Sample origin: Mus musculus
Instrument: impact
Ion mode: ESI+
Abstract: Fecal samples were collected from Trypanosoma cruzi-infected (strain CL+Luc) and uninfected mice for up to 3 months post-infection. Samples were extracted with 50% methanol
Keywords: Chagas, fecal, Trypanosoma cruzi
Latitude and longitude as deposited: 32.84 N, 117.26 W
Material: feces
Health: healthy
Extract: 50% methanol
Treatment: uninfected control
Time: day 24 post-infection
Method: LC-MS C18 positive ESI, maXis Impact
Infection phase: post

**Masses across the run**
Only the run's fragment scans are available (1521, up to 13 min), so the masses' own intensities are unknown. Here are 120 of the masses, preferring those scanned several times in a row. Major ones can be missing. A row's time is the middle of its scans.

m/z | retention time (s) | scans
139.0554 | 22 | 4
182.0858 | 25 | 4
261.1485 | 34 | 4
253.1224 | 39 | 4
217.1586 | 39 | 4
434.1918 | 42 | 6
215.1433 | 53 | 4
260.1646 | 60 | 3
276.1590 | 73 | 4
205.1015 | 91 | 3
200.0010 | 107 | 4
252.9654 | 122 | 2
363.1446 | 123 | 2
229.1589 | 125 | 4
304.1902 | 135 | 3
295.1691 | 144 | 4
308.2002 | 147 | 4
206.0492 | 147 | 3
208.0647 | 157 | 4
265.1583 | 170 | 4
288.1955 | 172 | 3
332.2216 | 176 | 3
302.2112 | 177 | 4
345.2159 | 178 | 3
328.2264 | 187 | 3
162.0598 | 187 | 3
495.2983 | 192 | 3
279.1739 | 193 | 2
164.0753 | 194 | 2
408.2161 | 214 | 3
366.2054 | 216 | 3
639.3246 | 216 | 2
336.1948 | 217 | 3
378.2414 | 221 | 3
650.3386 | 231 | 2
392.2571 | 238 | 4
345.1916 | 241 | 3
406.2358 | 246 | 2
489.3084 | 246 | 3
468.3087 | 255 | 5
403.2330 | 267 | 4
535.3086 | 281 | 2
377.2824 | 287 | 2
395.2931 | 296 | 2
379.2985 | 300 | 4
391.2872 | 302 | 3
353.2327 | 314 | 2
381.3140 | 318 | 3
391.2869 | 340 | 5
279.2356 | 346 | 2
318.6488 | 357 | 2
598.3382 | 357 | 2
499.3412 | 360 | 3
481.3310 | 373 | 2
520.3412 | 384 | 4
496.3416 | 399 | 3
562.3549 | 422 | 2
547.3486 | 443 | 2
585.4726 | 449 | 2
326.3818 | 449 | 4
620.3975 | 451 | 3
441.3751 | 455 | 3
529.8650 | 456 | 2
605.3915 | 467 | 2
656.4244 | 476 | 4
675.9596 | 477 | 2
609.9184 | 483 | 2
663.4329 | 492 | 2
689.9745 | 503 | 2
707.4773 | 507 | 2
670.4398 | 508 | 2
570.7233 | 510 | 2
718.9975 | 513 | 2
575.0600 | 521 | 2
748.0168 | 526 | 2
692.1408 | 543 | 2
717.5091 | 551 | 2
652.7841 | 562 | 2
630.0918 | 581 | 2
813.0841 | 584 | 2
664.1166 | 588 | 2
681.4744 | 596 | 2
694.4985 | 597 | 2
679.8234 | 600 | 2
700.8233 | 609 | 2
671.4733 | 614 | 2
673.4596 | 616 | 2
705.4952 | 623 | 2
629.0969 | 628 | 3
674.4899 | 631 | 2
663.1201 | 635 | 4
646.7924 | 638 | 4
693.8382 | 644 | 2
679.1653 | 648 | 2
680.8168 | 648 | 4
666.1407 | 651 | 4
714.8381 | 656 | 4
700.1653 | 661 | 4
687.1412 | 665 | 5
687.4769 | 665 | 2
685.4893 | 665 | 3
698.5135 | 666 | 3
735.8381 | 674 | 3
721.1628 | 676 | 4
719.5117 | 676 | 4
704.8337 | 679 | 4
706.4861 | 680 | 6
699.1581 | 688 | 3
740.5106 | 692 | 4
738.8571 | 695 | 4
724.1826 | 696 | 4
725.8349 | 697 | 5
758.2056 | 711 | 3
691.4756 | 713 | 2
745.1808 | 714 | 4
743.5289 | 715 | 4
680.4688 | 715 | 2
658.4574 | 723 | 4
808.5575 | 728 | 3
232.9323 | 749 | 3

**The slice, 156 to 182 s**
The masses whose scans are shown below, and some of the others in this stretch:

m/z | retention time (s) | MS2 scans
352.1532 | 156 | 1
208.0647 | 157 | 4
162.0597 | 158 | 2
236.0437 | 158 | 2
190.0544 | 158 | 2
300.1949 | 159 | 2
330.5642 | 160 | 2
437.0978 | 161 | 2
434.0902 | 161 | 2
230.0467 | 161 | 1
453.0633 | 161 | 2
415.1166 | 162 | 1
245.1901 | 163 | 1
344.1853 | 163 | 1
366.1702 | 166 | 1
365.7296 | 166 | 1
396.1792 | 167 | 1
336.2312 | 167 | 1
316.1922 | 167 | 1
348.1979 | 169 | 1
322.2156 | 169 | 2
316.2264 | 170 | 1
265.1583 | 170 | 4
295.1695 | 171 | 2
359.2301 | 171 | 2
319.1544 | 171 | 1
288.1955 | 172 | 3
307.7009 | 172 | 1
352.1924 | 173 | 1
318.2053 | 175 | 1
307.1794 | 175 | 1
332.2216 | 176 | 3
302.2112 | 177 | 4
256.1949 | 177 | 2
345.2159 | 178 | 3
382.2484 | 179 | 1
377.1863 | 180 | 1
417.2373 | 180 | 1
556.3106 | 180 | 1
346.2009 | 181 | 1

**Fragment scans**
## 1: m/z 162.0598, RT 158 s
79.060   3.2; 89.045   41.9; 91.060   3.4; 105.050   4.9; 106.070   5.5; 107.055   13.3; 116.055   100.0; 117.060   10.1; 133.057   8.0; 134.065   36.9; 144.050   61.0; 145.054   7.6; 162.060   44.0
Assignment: Ion C6H12NO2S+, likely [M+H]+ of C6H11NO2S; structure open. This scan alone may not settle the call. Estimated probability 0.77.
Peaks:
  106.070 C4H12NS+ (loss of C2O2)
  107.055 C4H11OS+ (loss of C2HNO)
  116.055 C5H10NS+ (loss of CH2O2)
  134.065 C5H12NOS+ (loss of CO)
  144.050 C6H10NOS+ (loss of H2O)
  162.060 C6H12NO2S+ (precursor)

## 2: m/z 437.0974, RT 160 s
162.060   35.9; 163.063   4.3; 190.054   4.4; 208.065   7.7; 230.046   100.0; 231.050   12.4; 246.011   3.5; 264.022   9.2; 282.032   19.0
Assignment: Tentative composition C20H18N2NaO8+. Estimated probability 0.87.
Peaks:
  230.046 C12H8NO4+

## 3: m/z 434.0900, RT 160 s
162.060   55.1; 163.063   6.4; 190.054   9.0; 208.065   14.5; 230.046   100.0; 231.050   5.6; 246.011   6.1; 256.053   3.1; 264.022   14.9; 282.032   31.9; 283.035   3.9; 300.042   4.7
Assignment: Tentative formulas, best first: C15H20N3O10S+, score 0.17.

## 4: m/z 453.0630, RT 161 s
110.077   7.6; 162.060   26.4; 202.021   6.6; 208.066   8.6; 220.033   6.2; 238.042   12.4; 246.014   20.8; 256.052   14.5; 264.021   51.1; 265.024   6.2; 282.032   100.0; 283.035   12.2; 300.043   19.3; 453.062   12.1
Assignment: Tentative formulas, best first: C18H17N2O10S+, score 0.20.

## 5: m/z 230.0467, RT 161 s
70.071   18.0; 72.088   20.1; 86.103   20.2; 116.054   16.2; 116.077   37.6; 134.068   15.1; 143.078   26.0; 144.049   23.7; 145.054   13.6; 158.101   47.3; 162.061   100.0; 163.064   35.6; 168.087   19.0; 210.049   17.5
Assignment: Tentative composition C7H13NNaO4S+. Another ion of the same compound would help confirm this. Some main peaks are unassigned, so the spectrum may be mixed.

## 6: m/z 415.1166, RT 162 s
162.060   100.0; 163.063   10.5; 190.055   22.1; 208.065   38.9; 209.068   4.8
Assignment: Composition C20H19N2O8+; not identified further.

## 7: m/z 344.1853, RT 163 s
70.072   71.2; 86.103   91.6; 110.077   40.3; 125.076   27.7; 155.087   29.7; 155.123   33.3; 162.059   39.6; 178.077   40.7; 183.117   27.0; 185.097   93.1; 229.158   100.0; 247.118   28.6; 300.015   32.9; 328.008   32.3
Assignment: By mass alone: 155.087 C12H11+.

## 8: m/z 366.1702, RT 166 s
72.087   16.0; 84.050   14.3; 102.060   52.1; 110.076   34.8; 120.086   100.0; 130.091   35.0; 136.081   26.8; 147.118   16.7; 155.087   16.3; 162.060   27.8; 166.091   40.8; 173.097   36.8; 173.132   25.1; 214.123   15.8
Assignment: Composition C17H24N3O6+; not identified further.

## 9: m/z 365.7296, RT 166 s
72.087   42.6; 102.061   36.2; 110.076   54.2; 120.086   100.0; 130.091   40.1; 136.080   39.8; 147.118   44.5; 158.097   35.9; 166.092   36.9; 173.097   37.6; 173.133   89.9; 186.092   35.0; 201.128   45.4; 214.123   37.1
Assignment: By mass alone: 147.118 C11H15+.

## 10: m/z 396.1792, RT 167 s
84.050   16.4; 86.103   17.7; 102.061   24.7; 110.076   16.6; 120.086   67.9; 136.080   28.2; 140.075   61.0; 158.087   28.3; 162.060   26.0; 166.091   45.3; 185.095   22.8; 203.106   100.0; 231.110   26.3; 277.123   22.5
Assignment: Ion C18H26N3O7+, likely [M+H]+ of C18H25N3O7; structure open.

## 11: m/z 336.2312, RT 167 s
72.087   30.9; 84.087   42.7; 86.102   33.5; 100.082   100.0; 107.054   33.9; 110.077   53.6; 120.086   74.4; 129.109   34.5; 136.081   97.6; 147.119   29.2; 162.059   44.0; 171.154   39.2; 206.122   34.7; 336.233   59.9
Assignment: Tentative composition C18H30N3O3+. This scan alone may not settle the call. Some main peaks are unassigned, so the spectrum may be mixed.

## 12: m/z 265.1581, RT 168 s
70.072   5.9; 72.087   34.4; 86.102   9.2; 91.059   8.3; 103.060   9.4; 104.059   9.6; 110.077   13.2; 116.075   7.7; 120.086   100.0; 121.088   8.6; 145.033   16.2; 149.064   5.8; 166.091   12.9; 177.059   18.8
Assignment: Ion C14H21N2O3+, likely [M+H]+ of C14H20N2O3; structure open. Some main peaks are unassigned, so the spectrum may be mixed.

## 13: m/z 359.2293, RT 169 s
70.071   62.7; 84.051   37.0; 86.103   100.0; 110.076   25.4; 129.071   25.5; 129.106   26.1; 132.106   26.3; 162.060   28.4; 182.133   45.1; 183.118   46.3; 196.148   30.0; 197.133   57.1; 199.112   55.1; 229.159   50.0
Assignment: Tentative composition C16H31N4O5+. This scan alone may not settle the call. Some main peaks are unassigned, so the spectrum may be mixed.

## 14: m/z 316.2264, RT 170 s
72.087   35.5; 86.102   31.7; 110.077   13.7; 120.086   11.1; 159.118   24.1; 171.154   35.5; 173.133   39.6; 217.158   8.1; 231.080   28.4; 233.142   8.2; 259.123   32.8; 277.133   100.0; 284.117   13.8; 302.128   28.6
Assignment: Tentative composition C15H30N3O4+. This scan alone may not settle the call. Some main peaks are unassigned, so the spectrum may be mixed.

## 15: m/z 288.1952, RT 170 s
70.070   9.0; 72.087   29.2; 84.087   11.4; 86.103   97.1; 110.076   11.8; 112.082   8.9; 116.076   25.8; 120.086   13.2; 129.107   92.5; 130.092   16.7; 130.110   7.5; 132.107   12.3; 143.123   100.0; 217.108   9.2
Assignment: Tentative composition C13H26N3O4+. This scan alone may not settle the call. Some main peaks are unassigned, so the spectrum may be mixed.

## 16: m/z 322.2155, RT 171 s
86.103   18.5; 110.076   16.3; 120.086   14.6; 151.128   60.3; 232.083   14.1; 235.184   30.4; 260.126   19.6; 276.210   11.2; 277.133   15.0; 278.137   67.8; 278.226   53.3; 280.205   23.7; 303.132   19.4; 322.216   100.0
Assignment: Mass differences fit C2H2O to 280.205, CO2 to 278.226, CH2O2 to 276.210.

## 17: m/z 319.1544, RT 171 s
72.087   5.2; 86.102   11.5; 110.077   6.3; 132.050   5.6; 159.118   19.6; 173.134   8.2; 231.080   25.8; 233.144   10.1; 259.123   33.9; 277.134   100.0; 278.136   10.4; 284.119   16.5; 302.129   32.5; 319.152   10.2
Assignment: Mass differences fit NH3 to 302.129, H2O + NH3 to 284.119. By mass alone: 159.118 C12H15+.

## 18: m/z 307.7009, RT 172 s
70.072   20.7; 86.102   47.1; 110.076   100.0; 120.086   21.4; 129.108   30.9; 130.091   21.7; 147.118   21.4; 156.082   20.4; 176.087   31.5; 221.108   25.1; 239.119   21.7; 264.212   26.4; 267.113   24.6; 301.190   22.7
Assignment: Not annotated.

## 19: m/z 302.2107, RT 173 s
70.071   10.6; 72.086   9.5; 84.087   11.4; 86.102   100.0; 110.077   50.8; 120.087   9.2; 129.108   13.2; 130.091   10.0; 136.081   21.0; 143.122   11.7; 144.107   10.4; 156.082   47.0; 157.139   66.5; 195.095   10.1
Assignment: Tentative composition C14H28N3O4+. This scan alone may not settle the call. Some main peaks are unassigned, so the spectrum may be mixed.

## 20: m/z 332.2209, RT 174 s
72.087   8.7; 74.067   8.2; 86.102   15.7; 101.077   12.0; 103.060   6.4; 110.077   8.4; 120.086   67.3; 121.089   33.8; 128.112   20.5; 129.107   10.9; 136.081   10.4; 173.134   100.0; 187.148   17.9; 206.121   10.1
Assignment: Ion C15H30N3O5+, likely [M+H]+ of C15H29N3O5; structure open. This scan alone may not settle the call. Estimated probability 0.83.
Peaks:
  173.134 C13H17+
  187.148 C14H19+
Structure candidates for C15H29N3O5 [M+H]+, most likely first:
  Thr-Val-Ile, CCC(C)C(NC(=O)C(NC(=O)C(N)C(C)O)C(C)C)C(=O)O, p=0.15
  Thr-Val-Leu, CC(C)CC(NC(=O)C(NC(=O)C(N)C(C)O)C(C)C)C(=O)O, p=0.14
  not listed, p=0.71

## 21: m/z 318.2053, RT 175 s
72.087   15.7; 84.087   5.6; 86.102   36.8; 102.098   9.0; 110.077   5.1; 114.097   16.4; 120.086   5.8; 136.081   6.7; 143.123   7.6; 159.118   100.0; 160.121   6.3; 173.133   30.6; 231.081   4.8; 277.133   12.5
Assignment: Ion C14H28N3O5+, likely [M+H]+ of C14H27N3O5; structure open. This scan alone may not settle the call. Estimated probability 0.84.
Peaks:
  159.118 C12H15+
  173.133 C13H17+
Structure candidates for C14H27N3O5 [M+H]+, most likely first:
  Ser-Val-Leu, CC(C)CC(NC(=O)C(NC(=O)C(N)CO)C(C)C)C(=O)O, p=0.11
  Ser-Val-Ile, CCC(C)C(NC(=O)C(NC(=O)C(N)CO)C(C)C)C(=O)O, p=0.06
  not listed, p=0.83

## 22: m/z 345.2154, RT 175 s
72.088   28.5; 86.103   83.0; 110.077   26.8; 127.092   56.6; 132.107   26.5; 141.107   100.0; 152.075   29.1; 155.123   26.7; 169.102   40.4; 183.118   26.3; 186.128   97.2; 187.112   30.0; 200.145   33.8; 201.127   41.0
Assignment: Tentative composition C15H29N4O5+. Some main peaks are unassigned, so the spectrum may be mixed.

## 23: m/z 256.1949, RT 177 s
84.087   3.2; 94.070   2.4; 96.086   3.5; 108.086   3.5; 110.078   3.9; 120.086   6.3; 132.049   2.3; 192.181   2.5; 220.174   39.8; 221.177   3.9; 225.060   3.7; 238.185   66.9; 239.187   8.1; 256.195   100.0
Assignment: Mass differences fit H2O to 238.185, 2 H2O to 220.174.

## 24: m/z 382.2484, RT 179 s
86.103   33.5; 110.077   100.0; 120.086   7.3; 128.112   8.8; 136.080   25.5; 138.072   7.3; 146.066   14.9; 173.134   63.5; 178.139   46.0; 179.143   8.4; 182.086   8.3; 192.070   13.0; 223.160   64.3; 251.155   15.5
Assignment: Composition C18H32N5O4+; not identified further. Some main peaks are unassigned, so the spectrum may be mixed.

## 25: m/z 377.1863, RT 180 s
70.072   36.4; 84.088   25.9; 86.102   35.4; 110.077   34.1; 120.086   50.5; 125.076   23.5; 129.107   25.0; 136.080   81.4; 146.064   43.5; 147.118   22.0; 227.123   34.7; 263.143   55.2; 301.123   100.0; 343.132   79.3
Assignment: Tentative composition C18H25N4O5+. This scan alone may not settle the call. Some main peaks are unassigned, so the spectrum may be mixed.

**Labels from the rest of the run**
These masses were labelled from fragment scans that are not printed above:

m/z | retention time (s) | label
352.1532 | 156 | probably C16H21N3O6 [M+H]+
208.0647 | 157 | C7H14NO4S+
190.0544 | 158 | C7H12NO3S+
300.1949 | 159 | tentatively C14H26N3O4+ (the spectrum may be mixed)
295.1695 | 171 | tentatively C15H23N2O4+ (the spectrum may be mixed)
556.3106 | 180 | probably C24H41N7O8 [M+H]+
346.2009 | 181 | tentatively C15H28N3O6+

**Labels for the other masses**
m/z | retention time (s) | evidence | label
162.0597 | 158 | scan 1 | probably C6H11NO2S [M+H]+
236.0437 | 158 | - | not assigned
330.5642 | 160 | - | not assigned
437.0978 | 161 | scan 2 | tentatively C20H18N2NaO8+
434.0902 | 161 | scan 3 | not assigned
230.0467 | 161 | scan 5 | tentatively C7H13NNaO4S+ (the spectrum may be mixed)
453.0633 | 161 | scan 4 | not assigned
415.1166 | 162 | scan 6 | probably C20H19N2O8+
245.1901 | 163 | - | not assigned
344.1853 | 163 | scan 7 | not assigned
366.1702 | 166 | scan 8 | probably C17H24N3O6+
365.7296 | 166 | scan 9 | not assigned
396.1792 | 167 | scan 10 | probably C18H25N3O7 [M+H]+
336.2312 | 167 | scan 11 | tentatively C18H30N3O3+ (the spectrum may be mixed)
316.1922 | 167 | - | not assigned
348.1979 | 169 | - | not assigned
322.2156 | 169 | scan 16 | not assigned
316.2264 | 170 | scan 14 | tentatively C15H30N3O4+ (the spectrum may be mixed)
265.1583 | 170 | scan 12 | probably C14H20N2O3 [M+H]+ (the spectrum may be mixed)
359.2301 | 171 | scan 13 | tentatively C16H31N4O5+ (the spectrum may be mixed)
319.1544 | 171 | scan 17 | not assigned
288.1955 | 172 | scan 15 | tentatively C13H26N3O4+ (the spectrum may be mixed)
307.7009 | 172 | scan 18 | not assigned
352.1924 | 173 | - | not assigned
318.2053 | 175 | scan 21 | probably C14H27N3O5 [M+H]+
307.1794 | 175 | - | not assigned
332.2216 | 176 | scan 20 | probably C15H29N3O5 [M+H]+
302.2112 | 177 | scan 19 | tentatively C14H28N3O4+ (the spectrum may be mixed)
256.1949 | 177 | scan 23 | not assigned
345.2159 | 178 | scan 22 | tentatively C15H29N4O5+ (the spectrum may be mixed)
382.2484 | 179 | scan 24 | probably C18H32N5O4+ (the spectrum may be mixed)
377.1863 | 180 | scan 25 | tentatively C18H25N4O5+ (the spectrum may be mixed)
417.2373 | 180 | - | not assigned